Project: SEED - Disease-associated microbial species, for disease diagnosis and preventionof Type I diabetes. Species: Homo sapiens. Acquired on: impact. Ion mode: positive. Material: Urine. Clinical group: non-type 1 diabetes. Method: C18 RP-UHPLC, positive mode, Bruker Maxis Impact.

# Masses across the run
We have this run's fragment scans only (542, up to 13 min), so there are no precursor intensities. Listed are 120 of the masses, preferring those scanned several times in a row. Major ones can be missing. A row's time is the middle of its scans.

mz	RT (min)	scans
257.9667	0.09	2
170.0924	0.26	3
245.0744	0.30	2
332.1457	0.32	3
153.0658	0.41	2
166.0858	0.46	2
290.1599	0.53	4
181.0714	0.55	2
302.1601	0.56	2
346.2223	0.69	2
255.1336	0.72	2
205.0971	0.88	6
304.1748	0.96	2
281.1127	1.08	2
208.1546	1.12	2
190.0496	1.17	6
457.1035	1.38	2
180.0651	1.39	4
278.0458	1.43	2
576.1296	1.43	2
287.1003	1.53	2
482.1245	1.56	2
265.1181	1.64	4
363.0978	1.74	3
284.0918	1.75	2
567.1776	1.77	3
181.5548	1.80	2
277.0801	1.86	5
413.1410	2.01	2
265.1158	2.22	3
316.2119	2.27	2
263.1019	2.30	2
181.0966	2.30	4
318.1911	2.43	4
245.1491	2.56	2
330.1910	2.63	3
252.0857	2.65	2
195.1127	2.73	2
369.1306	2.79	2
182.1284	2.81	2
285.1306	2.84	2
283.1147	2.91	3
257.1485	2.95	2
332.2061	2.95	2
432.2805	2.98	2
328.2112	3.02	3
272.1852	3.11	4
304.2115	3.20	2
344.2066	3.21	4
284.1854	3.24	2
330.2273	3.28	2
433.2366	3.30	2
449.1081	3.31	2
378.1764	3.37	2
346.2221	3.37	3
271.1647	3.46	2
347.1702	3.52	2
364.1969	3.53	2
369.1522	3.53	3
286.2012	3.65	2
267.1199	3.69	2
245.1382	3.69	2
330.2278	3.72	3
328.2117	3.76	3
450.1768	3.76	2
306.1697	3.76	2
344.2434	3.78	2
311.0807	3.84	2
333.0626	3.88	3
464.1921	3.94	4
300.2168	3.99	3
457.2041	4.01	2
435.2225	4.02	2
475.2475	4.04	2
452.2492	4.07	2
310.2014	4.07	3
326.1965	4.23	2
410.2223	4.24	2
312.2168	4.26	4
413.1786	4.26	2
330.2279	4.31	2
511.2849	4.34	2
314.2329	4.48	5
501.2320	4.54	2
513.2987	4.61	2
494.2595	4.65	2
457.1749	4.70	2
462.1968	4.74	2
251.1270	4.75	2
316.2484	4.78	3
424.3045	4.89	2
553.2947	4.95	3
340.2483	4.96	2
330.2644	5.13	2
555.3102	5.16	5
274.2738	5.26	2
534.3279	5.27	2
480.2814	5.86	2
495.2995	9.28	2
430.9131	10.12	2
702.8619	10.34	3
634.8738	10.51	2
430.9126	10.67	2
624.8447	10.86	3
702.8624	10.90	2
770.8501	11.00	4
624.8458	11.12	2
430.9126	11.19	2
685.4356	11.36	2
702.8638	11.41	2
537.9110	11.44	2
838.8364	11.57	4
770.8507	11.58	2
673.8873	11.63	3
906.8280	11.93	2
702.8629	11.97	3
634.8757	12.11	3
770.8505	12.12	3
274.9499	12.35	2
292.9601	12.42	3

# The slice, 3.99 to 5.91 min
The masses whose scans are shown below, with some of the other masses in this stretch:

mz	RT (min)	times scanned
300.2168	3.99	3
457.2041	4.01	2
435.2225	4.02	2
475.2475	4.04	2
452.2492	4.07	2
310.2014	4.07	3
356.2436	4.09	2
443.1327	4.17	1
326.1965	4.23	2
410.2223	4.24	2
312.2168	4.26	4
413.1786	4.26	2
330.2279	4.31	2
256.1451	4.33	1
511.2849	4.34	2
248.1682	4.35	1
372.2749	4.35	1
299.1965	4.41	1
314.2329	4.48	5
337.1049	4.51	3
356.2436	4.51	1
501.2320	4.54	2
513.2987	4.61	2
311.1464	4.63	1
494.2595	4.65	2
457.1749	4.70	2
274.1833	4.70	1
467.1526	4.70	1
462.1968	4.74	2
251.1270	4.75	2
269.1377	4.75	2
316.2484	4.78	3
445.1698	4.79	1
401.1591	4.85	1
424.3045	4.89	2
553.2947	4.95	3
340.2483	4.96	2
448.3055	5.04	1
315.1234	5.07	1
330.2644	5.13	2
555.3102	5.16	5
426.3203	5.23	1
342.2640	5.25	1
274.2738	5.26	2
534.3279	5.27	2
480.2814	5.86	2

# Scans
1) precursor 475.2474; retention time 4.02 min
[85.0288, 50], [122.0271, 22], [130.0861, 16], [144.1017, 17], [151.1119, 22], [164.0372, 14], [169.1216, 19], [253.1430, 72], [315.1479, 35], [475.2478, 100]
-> C22H39N2O7S+; most likely C22H38N2O7S as [M+H]+. No structure assigned. Confidence 0.77.
Ranked candidates for C22H38N2O7S [M+H]+: CCCCCC=CC(CC(=O)OC(CC(=O)[O-])C[N+](C)(C)C)SCC(NC(C)=O)C(=O)O (in silico): 12%; CCCCCC=CC(CC(=O)OC(CCC(=O)[O-])[N+](C)(C)C)SCC(NC(C)=O)C(=O)O (in silico): 4%; none of these: 84%
Peak assignments: 85.0288 C4H5O2+; 122.0271 C3H8NO2S+; 130.0861 C6H12NO2+; 144.1017 C7H14NO2+; 151.1119 C10H15O+; 164.0372 C5H10NO3S+; 169.1216 C10H17O2+; 253.1430 C14H21O4+; 315.1479 C12H27O7S+ (C10H12N2 lost); 475.2478 precursor

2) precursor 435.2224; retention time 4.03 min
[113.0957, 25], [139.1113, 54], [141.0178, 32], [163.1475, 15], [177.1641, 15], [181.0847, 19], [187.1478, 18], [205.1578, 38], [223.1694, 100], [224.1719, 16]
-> C20H35O10+; most likely C20H34O10 as [M+H]+. No structure assigned. Confidence 0.89.
Peak assignments: 113.0957 C7H13O+; 139.1113 C9H15O+; 141.0178 C6H5O4+; 163.1475 C12H19+; 177.1641 C13H21+; 181.0847 C10H13O3+; 187.1478 C14H19+; 205.1578 C14H21O+; 223.1694 C14H23O2+

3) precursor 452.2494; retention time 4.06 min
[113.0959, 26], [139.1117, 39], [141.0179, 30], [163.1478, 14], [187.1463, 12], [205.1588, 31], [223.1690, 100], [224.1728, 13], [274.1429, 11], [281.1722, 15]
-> Comes out with scan 2, and together they fit one molecule, C20H34O10, as [M+H]+ there and [M+NH4]+ here. That would make the ion C20H38NO10+.
Peak assignments: 113.0959 C7H13O+; 139.1117 C9H15O+; 141.0179 C6H5O4+; 163.1478 C12H19+; 187.1463 C14H19+; 205.1588 C14H21O+; 223.1690 C14H23O2+

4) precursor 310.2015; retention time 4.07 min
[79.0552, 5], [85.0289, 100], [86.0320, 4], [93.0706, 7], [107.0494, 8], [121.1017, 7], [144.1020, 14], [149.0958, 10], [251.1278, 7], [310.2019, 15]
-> Fragments are those of a acylcarnitine. Mass fits CAR 10:3, C17H27NO4, as [M+H]+.
Peak assignments: 79.0552 C6H7+; 85.0289 C4H5O2+; 93.0706 C7H9+; 107.0494 C7H7O+; 121.1017 C9H13+ (C8H15NO4 lost); 144.1020 C7H14NO2+ (C10H14O2 lost); 149.0958 C10H13O+ (C7H15NO3 lost); 251.1278 C14H19O4+ (C3H9N lost); 310.2019 precursor

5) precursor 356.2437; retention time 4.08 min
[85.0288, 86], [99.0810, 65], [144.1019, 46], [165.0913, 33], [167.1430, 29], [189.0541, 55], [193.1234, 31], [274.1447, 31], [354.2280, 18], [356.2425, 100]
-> [M+H]+ of CAR 12:2;O, C19H33NO5 (rule-based lipid annotation).
Peak assignments: 85.0288 C4H5O2+; 99.0810 C6H11O+; 144.1019 C7H14NO2+; 165.0913 C10H13O2+ (C9H21NO3 lost); 167.1430 C11H19O+ (C8H15NO4 lost); 189.0541 C11H9O3+; 193.1234 C12H17O2+ (C7H17NO3 lost); 356.2425 precursor

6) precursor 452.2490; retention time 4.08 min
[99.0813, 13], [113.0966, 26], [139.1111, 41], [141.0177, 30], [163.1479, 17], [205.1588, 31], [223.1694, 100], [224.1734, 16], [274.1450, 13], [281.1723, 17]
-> Comes out with scan 2, and the two masses fit one molecule, C20H34O10, as [M+H]+ there and [M+NH4]+ here. That would make the ion C20H38NO10+.
Peak assignments: 99.0813 C6H11O+; 113.0966 C7H13O+; 139.1111 C9H15O+; 141.0177 C6H5O4+; 163.1479 C12H19+; 205.1588 C14H21O+; 223.1694 C14H23O2+

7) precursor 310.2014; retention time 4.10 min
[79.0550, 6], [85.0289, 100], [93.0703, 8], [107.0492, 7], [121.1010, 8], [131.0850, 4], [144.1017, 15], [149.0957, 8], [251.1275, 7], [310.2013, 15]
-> [M+H]+ of CAR 10:3, C17H27NO4 (rule-based lipid annotation).
Peak assignments: 79.0550 C6H7+; 85.0289 C4H5O2+; 93.0703 C7H9+; 107.0492 C7H7O+; 121.1010 C9H13+ (C8H15NO4 lost); 131.0850 C10H11+ (C7H17NO4 lost); 144.1017 C7H14NO2+ (C10H14O2 lost); 149.0957 C10H13O+ (C7H15NO3 lost); 251.1275 C14H19O4+ (C3H9N lost); 310.2013 precursor

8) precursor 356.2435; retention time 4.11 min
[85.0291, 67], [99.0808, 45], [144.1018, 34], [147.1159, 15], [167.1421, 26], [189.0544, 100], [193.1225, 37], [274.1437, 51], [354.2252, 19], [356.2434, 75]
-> Level 3: CAR 12:2;O | C19H33NO5 | [M+H]+.
Peak assignments: 85.0291 C4H5O2+; 99.0808 C6H11O+; 144.1018 C7H14NO2+; 147.1159 C11H15+; 167.1421 C11H19O+ (C8H15NO4 lost); 189.0544 C11H9O3+; 193.1225 C12H17O2+ (C7H17NO3 lost); 356.2434 precursor

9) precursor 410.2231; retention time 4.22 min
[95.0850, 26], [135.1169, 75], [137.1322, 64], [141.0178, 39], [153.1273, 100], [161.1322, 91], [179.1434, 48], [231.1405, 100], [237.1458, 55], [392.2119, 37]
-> C18H36NO7S+; most likely C18H35NO7S as [M+H]+. No structure assigned. This scan alone may not settle the call. Confidence 0.71.
Peak assignments: 95.0850 C7H11+; 135.1169 C10H15+; 137.1322 C10H17+; 141.0178 C6H5O4+; 153.1273 C10H17O+; 161.1322 C12H17+; 179.1434 C12H19O+; 392.2119 C18H34NO6S+ (H2O lost)

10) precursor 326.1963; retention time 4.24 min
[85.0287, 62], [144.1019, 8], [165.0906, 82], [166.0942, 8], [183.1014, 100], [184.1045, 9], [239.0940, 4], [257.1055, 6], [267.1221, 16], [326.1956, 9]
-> Lipid: CAR 10:3;O (C17H27NO5, [M+H]+).
Peak assignments: 85.0287 C4H5O2+; 144.1019 C7H14NO2+ (C10H14O3 lost); 165.0906 C10H13O2+ (C7H15NO3 lost); 183.1014 C10H15O3+ (C7H13NO2 lost); 267.1221 C14H19O5+ (C3H9N lost); 326.1956 precursor

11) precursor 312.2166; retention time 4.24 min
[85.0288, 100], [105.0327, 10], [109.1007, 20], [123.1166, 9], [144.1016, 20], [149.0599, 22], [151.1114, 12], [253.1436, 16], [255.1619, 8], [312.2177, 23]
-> [M+H]+ of CAR 10:2, C17H29NO4 (rule-based lipid annotation).
Peak assignments: 85.0288 C4H5O2+; 105.0327 C7H5O+; 109.1007 C8H13+; 123.1166 C9H15+ (C8H15NO4 lost); 144.1016 C7H14NO2+ (C10H16O2 lost); 149.0599 C9H9O2+; 151.1114 C10H15O+ (C7H15NO3 lost); 253.1436 C14H21O4+ (C3H9N lost); 312.2177 precursor

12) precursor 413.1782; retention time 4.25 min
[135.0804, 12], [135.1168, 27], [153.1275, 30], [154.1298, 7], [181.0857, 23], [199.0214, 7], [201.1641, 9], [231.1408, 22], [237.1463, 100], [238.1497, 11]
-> C18H30NaO9+; most likely C18H30O9 as [M+Na]+. No structure assigned. This ion alone may not settle the call. Confidence 0.86.
Peak assignments: 135.0804 C9H11O+; 135.1168 C10H15+; 153.1275 C10H17O+; 181.0857 C10H13O3+; 201.1641 C15H21+; 237.1463 C12H22NaO3+ (C6H8O6 lost)

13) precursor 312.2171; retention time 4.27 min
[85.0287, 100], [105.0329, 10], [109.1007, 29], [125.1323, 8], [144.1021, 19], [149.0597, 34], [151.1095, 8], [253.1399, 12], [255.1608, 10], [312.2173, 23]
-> Lipid: CAR 10:2 (C17H29NO4, [M+H]+). Double-bond position and branching are not determined.
Peak assignments: 85.0287 C4H5O2+; 105.0329 C7H5O+; 109.1007 C8H13+; 125.1323 C9H17+ (C8H13NO4 lost); 144.1021 C7H14NO2+ (C10H16O2 lost); 149.0597 C9H9O2+; 255.1608 C14H23O4+ (C3H7N lost); 312.2173 precursor

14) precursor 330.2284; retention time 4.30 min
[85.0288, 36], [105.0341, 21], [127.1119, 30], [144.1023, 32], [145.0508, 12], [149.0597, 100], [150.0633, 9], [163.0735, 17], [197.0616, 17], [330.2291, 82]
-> Composition C17H32NO5+; not identified further. This scan alone may not settle the call. Confidence 0.98.
Peak assignments: 85.0288 C4H5O2+; 105.0341 C7H5O+; 127.1119 C8H15O+; 144.1023 C7H14NO2+ (C10H18O3 lost); 145.0508 C6H9O4+ (C11H23NO lost); 149.0597 C9H9O2+; 163.0735 C10H11O2+; 330.2291 precursor

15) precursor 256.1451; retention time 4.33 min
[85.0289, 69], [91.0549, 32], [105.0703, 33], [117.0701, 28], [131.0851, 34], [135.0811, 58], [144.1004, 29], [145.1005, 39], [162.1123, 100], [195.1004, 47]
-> No confident match or formula.

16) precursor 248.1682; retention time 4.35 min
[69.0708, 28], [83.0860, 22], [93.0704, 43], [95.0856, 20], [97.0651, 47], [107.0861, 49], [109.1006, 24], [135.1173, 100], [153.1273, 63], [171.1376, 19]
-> Composition C12H26NO2S+; not identified further. This scan alone may not settle the call. Confidence 0.96.
Peak assignments: 69.0708 C5H9+ (C7H17NO2S lost); 83.0860 C6H11+ (C6H15NO2S lost); 93.0704 C7H9+; 95.0856 C7H11+; 97.0651 C6H9O+; 107.0861 C8H11+; 109.1006 C8H13+; 135.1173 C10H15+; 153.1273 C10H17O+; 171.1376 C10H19O2+ (C2H7NS lost)

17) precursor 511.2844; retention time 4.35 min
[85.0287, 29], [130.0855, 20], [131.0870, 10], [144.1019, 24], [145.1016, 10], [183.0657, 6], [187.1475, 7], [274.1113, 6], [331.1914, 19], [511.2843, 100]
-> Best ion formula, uncertain: C26H43N2O6S+. Confidence 0.52.
Peak assignments: 85.0287 C4H5O2+; 130.0855 C6H12NO2+; 144.1019 C7H14NO2+; 145.1016 C11H13+; 183.0657 C9H11O4+; 187.1475 C14H19+; 274.1113 C12H20NO4S+; 511.2843 precursor

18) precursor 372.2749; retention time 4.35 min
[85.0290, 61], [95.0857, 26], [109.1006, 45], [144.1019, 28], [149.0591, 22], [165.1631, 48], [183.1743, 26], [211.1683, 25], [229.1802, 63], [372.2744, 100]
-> Lipid: CAR 13:1;O (C20H37NO5, [M+H]+).
Peak assignments: 85.0290 C4H5O2+; 95.0857 C7H11+; 109.1006 C8H13+; 144.1019 C7H14NO2+; 149.0591 C9H9O2+; 165.1631 C12H21+; 183.1743 C12H23O+ (C8H15NO4 lost); 211.1683 C13H23O2+ (C7H15NO3 lost); 229.1802 C13H25O3+ (C7H13NO2 lost); 372.2744 precursor

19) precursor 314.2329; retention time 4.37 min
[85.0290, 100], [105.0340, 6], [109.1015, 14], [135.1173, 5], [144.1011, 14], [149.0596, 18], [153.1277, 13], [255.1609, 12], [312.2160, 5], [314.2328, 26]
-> CAR 10:1, C17H31NO4, [M+H]+; acylcarnitine by its class-specific fragments.
Peak assignments: 85.0290 C4H5O2+; 105.0340 C7H5O+; 109.1015 C8H13+; 135.1173 C10H15+ (C7H17NO4 lost); 144.1011 C7H14NO2+ (C10H18O2 lost); 149.0596 C9H9O2+; 153.1277 C10H17O+ (C7H15NO3 lost); 255.1609 C14H23O4+ (C3H9N lost); 314.2328 precursor

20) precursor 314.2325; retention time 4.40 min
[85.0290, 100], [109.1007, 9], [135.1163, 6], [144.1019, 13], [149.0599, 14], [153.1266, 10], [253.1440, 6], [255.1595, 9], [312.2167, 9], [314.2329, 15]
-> acylcarnitine; CAR 10:1; C17H31NO4; [M+H]+.
Peak assignments: 85.0290 C4H5O2+; 109.1007 C8H13+; 135.1163 C10H15+ (C7H17NO4 lost); 144.1019 C7H14NO2+ (C10H18O2 lost); 149.0599 C9H9O2+; 153.1266 C10H17O+ (C7H15NO3 lost); 255.1595 C14H23O4+ (C3H9N lost); 314.2329 precursor

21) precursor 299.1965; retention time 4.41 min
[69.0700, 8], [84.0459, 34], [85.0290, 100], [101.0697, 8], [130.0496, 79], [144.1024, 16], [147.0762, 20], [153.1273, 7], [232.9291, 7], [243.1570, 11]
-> C15H27N2O4+; most likely C15H26N2O4 as [M+H]+. No structure assigned. This scan alone may not settle the call. Confidence 0.72.
Peak assignments: 69.0700 C5H9+; 84.0459 C4H6NO+; 85.0290 C4H5O2+; 101.0697 C4H9N2O+ (C11H18O3 lost); 130.0496 C5H8NO3+ (C10H19NO lost); 144.1024 C7H14NO2+ (C8H13NO2 lost); 147.0762 C5H11N2O3+ (C10H16O lost); 153.1273 C10H17O+ (C5H10N2O3 lost); 243.1570 C13H23O4+ (C2H4N2 lost)

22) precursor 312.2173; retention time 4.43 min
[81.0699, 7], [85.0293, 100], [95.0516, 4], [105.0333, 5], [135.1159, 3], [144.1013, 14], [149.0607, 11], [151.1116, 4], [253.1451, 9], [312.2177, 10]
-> Fragments are those of a acylcarnitine. Mass fits CAR 10:2, C17H29NO4, as [M+H]+.
Peak assignments: 81.0699 C6H9+; 85.0293 C4H5O2+; 105.0333 C7H5O+; 144.1013 C7H14NO2+ (C10H16O2 lost); 149.0607 C9H9O2+; 253.1451 C14H21O4+ (C3H9N lost); 312.2177 precursor

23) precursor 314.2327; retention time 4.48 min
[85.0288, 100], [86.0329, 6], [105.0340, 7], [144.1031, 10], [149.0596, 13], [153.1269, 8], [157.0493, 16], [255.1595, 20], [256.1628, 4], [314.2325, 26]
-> Lipid: CAR 10:1 (C17H31NO4, [M+H]+).
Peak assignments: 85.0288 C4H5O2+; 105.0340 C7H5O+; 144.1031 C7H14NO2+ (C10H18O2 lost); 149.0596 C9H9O2+; 153.1269 C10H17O+ (C7H15NO3 lost); 157.0493 C7H9O4+ (C10H23N lost); 255.1595 C14H23O4+ (C3H9N lost); 314.2325 precursor

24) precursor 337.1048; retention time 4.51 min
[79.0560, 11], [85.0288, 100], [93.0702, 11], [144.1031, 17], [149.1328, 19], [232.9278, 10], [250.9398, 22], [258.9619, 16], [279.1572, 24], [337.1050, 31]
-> [M+Na]+ of C18H18O5; best candidate, uncertain: Diethylene glycol dibenzoate, O=C(OCCOCCOC(=O)c1ccccc1)c1ccccc1. This ion alone may not settle the call. Confidence 0.51.
Peak assignments: 79.0560 C6H7+; 85.0288 C4H5O2+; 93.0702 C7H9+; 337.1050 precursor

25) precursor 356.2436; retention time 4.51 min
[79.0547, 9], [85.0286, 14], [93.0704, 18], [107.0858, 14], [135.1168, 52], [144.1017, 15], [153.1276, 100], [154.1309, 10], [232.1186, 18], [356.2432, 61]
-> C19H34NO5+; most likely C19H33NO5 as [M+H]+. No structure assigned. Confidence 0.86. Class: Fatty Acyls.
Peak assignments: 79.0547 C6H7+; 85.0286 C4H5O2+; 93.0704 C7H9+; 107.0858 C8H11+; 135.1168 C10H15+; 144.1017 C7H14NO2+; 153.1276 C10H17O+; 232.1186 C10H18NO5+ (C9H16 lost); 356.2432 precursor

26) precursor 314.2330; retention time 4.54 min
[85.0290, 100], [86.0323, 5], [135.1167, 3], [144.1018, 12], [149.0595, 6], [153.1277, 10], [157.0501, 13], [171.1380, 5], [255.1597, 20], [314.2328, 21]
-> [M+H]+ of CAR 10:1, C17H31NO4 (rule-based lipid annotation).
Peak assignments: 85.0290 C4H5O2+; 144.1018 C7H14NO2+ (C10H18O2 lost); 149.0595 C9H9O2+; 153.1277 C10H17O+ (C7H15NO3 lost); 157.0501 C7H9O4+ (C10H23N lost); 171.1380 C10H19O2+ (C7H13NO2 lost); 255.1597 C14H23O4+ (C3H9N lost); 314.2328 precursor

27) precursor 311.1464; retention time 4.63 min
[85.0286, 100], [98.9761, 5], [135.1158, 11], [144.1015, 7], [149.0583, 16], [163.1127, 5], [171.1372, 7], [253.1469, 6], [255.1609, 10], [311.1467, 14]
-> Candidate ion formulas, none certain: C11H23N2O8+, score 0.18; C14H24NaO6+, score 0.13. Precursor loses C6H8O6 to 135.1158.

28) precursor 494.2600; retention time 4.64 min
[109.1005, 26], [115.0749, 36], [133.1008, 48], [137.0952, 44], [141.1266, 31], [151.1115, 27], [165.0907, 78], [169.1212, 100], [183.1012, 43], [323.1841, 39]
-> C22H40NO11+; most likely C22H36O11 as [M+NH4]+. No structure assigned. Confidence 0.73.
Peak assignments: 109.1005 C8H13+; 115.0749 C6H11O2+; 133.1008 C10H13+; 137.0952 C9H13O+; 141.1266 C9H17O+; 151.1115 C10H15O+; 165.0907 C10H13O2+; 169.1212 C10H17O2+; 183.1012 C10H15O3+

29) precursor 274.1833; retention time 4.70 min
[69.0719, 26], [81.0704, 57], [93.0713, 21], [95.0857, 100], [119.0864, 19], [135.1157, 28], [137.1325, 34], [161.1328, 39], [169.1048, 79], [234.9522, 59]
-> Best ion formula, uncertain: C14H28NO2S+. Confidence 0.76.
Peak assignments: 81.0704 C6H9+ (C8H19NO2S lost); 93.0713 C7H9+; 95.0857 C7H11+ (C7H17NO2S lost); 119.0864 C9H11+; 135.1157 C10H15+; 137.1325 C10H17+ (C4H11NO2S lost); 161.1328 C12H17+; 169.1048 C10H17S+ (C4H11NO2 lost)

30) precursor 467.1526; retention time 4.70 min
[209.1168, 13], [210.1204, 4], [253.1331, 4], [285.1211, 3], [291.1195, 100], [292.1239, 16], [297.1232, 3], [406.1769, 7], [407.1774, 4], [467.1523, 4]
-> C20H28NaO11+; most likely C20H28O11 as [M+Na]+. No structure assigned. Confidence 0.87.
Peak assignments: 291.1195 C14H20NaO5+ (C6H8O6 lost); 467.1523 precursor

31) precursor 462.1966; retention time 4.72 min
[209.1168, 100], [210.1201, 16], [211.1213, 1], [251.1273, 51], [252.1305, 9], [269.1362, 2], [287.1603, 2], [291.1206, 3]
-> Elutes with scan 30, and together they fit one molecule, C20H28O11, as [M+Na]+ there and [M+NH4]+ here. So this ion is probably C20H32NO11+.
Peak assignments: 209.1168 C12H17O3+; 251.1273 C14H19O4+

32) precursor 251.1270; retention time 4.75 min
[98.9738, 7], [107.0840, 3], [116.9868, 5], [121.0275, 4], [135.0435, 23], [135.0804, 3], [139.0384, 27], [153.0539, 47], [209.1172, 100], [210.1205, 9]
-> C14H19O4+; most likely C14H18O4 as [M+H]+. No structure assigned. Confidence 0.79.
Peak assignments: 121.0275 C7H5O2+ (C7H14O2 lost); 135.0435 C8H7O2+ (C6H12O2 lost); 139.0384 C7H7O3+ (C7H12O lost); 153.0539 C8H9O3+ (C6H10O lost); 209.1172 C12H17O3+ (C2H2O lost)

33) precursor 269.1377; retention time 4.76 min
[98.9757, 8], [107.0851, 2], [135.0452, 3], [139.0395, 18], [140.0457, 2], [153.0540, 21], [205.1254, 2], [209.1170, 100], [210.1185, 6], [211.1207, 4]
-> [M+H]+ of C14H20O5; best candidate, uncertain: CCCCCc1oc(CCC(=O)O)c(C(=O)O)c1C. Confidence 0.61.
Ranked candidates for C14H20O5 [M+H]+: CCCCCc1oc(CCC(=O)O)c(C(=O)O)c1C: 61%; none of these: 39%
Peak assignments: 139.0395 C7H7O3+ (C7H14O2 lost); 153.0540 C8H9O3+ (C6H12O2 lost); 209.1170 C12H17O3+ (C2H4O2 lost)

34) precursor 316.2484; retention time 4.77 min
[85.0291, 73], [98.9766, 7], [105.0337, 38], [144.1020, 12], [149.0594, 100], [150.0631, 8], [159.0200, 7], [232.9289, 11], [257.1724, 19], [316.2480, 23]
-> Level 3: CAR 10:0 | C17H33NO4 | [M+H]+.
Peak assignments: 85.0291 C4H5O2+; 105.0337 C7H5O+; 144.1020 C7H14NO2+ (C10H20O2 lost); 149.0594 C9H9O2+; 257.1724 C14H25O4+ (C3H9N lost); 316.2480 precursor

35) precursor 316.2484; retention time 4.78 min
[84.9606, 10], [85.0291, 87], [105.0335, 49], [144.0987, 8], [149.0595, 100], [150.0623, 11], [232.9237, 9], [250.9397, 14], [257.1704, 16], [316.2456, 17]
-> Composition C17H34NO4+; not identified further. Confidence 1.00. Class: Fatty Acyls.
Peak assignments: 85.0291 C4H5O2+; 105.0335 C7H5O+; 149.0595 C9H9O2+; 316.2456 precursor

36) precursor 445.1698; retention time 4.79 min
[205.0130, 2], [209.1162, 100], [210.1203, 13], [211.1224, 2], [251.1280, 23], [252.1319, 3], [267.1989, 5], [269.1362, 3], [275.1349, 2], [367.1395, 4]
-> Comes out with scan 30, and together they fit one molecule, C20H28O11, as [M+Na]+ there and [M+H]+ here. The ion is then C20H29O11+.
Ranked candidates for C20H28O11 [M+H]+: CCCCCc1oc(CCC(=O)OC2OC(C(=O)O)C(O)C(O)C2O)c(C(=O)O)c1C (in silico): 11%; none of these: 89%
Peak assignments: 209.1162 C12H17O3+; 251.1280 C14H19O4+ (C6H10O7 lost); 367.1395 C18H23O8+ (C2H6O3 lost)

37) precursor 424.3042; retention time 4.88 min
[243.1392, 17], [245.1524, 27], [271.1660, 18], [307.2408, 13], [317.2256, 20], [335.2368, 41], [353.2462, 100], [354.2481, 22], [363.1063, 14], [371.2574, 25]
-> Tentatively 3-alpha-7-beta-12-keto, CC(CCC(=O)O)C1CCC2C3C(O)CC4CC(O)CCC4(C)C3CC(=O)C12C or a related isomer (C24H38O5, [M+NH4]+). Confidence 0.56. Class: Steroids and steroid derivatives.
Ranked candidates for C24H38O5 [M+NH4]+: 3-alpha-7-beta-12-keto, CC(CCC(=O)O)C1CCC2C3C(O)CC4CC(O)CCC4(C)C3CC(=O)C12C: 36%; 7-Ketodeoxycholic acid, CC(CCC(=O)O)C1CCC2C3C(=O)CC4CC(O)CCC4(C)C3CC(O)C12C: 14%; none of these: 50%
Peak assignments: 307.2408 C23H31+; 335.2368 C24H31O+; 353.2462 C24H33O2+; 371.2574 C24H35O3+ (2 H2O + NH3 lost)

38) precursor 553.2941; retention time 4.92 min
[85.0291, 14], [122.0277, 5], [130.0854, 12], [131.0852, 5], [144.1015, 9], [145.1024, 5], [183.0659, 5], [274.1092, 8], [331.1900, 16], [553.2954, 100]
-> By mass alone: 85.0291 C4H5O2+.

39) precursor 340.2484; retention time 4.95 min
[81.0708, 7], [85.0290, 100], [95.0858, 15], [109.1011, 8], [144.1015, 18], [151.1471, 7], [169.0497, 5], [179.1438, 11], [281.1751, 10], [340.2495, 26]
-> Level 3: CAR 12:2 | C19H33NO4 | [M+H]+.
Peak assignments: 81.0708 C6H9+; 85.0290 C4H5O2+; 95.0858 C7H11+; 109.1011 C8H13+; 144.1015 C7H14NO2+ (C12H20O2 lost); 151.1471 C11H19+ (C8H15NO4 lost); 169.0497 C8H9O4+ (C11H25N lost); 179.1438 C12H19O+ (C7H15NO3 lost); 281.1751 C16H25O4+ (C3H9N lost); 340.2495 precursor

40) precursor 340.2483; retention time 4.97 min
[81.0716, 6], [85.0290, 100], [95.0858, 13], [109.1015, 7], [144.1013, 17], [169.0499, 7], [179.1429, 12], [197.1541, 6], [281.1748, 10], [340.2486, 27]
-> Lipid: CAR 12:2 (C19H33NO4, [M+H]+). Double-bond position and branching are not determined.
Peak assignments: 81.0716 C6H9+; 85.0290 C4H5O2+; 95.0858 C7H11+; 109.1015 C8H13+; 144.1013 C7H14NO2+ (C12H20O2 lost); 169.0499 C8H9O4+ (C11H25N lost); 179.1429 C12H19O+ (C7H15NO3 lost); 197.1541 C12H21O2+ (C7H13NO2 lost); 281.1748 C16H25O4+ (C3H9N lost); 340.2486 precursor

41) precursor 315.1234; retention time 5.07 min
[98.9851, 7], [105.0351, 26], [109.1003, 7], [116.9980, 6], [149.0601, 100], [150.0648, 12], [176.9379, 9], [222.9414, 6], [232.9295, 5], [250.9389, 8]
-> [M+H]+ of C18H18O5; best candidate, uncertain: Diethylene glycol dibenzoate, O=C(OCCOCCOC(=O)c1ccccc1)c1ccccc1. This scan alone may not settle the call. Confidence 0.55.
Ranked candidates for C18H18O5 [M+H]+: Diethylene glycol dibenzoate, O=C(OCCOCCOC(=O)c1ccccc1)c1ccccc1: 55%; none of these: 45%
Peak assignments: 105.0351 C7H5O+; 109.1003 C8H13+; 149.0601 C9H9O2+ (C9H10O3 lost)

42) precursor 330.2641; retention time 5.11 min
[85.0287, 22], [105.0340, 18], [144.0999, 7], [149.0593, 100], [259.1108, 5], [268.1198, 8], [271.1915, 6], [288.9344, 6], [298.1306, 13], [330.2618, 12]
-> Composition C18H36NO4+; not identified further. Confidence 0.98. Class: Fatty Acyls.
Peak assignments: 85.0287 C4H5O2+; 105.0340 C7H5O+; 144.0999 C7H14NO2+ (C11H22O2 lost); 149.0593 C9H9O2+; 271.1915 C15H27O4+ (C3H9N lost); 330.2618 precursor

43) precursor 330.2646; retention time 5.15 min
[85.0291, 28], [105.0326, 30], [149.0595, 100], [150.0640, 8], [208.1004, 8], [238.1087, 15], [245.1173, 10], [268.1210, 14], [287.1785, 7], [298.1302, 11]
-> Composition C18H36NO4+; not identified further. Confidence 0.98. Class: Fatty Acyls.
Peak assignments: 85.0291 C4H5O2+; 105.0326 C7H5O+; 149.0595 C9H9O2+

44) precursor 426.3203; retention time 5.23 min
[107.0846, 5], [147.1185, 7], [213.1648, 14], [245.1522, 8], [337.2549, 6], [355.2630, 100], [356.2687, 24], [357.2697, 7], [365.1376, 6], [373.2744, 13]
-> C24H40O5, [M+NH4]+: cholic acid or an isomer (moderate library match). CC(CCC(=O)O)C1CCC2C3C(O)CC4CC(O)CCC4(C)C3CC(O)C12C. Belongs to Lipids and lipid-like molecules / Steroids and steroid derivatives.
Peak assignments: 107.0846 C8H11+; 147.1185 C11H15+; 213.1648 C16H21+; 337.2549 C24H33O+; 355.2630 C24H35O2+; 373.2744 C24H37O3+ (2 H2O + NH3 lost)

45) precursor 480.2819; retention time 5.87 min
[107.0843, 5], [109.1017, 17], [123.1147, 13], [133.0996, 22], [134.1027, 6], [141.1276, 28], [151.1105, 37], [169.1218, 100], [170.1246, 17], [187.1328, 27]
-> C22H42NO10+; most likely C22H38O10 as [M+NH4]+. No structure assigned. Confidence 0.96. Class: Fatty Acyls.
Peak assignments: 107.0843 C8H11+; 109.1017 C8H13+; 133.0996 C10H13+; 141.1276 C9H17O+; 151.1105 C10H15O+; 169.1218 C10H17O2+; 187.1328 C10H19O3+

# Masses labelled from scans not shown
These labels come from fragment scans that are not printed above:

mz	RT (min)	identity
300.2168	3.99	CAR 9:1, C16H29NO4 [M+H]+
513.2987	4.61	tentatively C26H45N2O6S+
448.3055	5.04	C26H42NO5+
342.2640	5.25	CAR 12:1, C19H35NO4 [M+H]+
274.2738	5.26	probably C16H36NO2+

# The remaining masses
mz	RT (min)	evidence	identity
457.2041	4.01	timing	probably [M+Na]+ of the molecule that gives 435.2225 (C20H34O10)
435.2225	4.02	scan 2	probably C20H34O10 [M+H]+
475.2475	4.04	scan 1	probably C22H38N2O7S [M+H]+
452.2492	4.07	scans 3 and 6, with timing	probably [M+NH4]+ of the molecule that gives 435.2225 (C20H34O10)
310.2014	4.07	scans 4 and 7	CAR 10:3, C17H27NO4 [M+H]+
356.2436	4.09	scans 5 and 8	CAR 12:2;O, C19H33NO5 [M+H]+
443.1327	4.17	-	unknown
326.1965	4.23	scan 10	CAR 10:3;O, C17H27NO5 [M+H]+
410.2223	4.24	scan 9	probably C18H35NO7S [M+H]+
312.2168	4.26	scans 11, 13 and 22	CAR 10:2, C17H29NO4 [M+H]+
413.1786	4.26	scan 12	probably C18H30O9 [M+Na]+
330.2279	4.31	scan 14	probably C17H32NO5+
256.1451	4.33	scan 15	unknown
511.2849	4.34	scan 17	tentatively C26H43N2O6S+
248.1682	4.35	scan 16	probably C12H26NO2S+
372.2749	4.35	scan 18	CAR 13:1;O, C20H37NO5 [M+H]+
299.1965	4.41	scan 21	probably C15H26N2O4 [M+H]+
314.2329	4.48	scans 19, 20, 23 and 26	CAR 10:1, C17H31NO4 [M+H]+
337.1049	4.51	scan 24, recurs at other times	tentatively Diethylene glycol dibenzoate, C18H18O5 [M+Na]+, usually a lab contaminant (perhaps background, or a peak's tail)
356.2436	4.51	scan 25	probably C19H33NO5 [M+H]+
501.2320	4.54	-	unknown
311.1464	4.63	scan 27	unknown
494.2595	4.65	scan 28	probably C22H36O11 [M+NH4]+
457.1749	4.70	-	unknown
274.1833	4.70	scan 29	tentatively C14H28NO2S+
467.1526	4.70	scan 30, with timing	probably [M+Na]+ of the molecule that gives 445.1698 (C20H28O11)
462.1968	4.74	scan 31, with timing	probably [M+NH4]+ of the molecule that gives 445.1698 (C20H28O11)
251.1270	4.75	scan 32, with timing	probably [M+H-H2O]+ of the molecule that gives 269.1377 (tentatively CCCCCc1oc(CCC(=O)O)c(C(=O)O)c1C)
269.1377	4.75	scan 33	tentatively CCCCCc1oc(CCC(=O)O)c(C(=O)O)c1C, C14H20O5 [M+H]+
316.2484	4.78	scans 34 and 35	CAR 10:0, C17H33NO4 [M+H]+
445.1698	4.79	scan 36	probably C20H28O11 [M+H]+
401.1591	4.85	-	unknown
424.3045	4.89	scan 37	tentatively 3-alpha-7-beta-12-keto or an isomer, C24H38O5 [M+NH4]+
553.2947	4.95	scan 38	unknown
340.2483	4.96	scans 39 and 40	CAR 12:2, C19H33NO4 [M+H]+
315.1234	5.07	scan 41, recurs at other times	tentatively Diethylene glycol dibenzoate, C18H18O5 [M+H]+, usually a lab contaminant (perhaps background, or a peak's tail)
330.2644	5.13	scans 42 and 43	C18H36NO4+
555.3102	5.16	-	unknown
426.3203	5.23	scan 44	tentatively cholic acid or an isomer, C24H40O5 [M+NH4]+
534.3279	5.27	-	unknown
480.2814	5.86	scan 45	probably C22H38O10 [M+NH4]+

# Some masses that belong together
- At 4.02 min, 3 masses probably come from one molecule, C20H34O10: 435.2225 [M+H]+, 457.2041 [M+Na]+ and 452.2492 [M+NH4]+.
- At 4.75 min, 2 masses probably come from one molecule, tentatively CCCCCc1oc(CCC(=O)O)c(C(=O)O)c1C (C14H20O5): 269.1377 [M+H]+ and 251.1270 [M+H-H2O]+.
- At 4.79 min, 3 masses probably come from one molecule, C20H28O11: 445.1698 [M+H]+, 467.1526 [M+Na]+ and 462.1968 [M+NH4]+.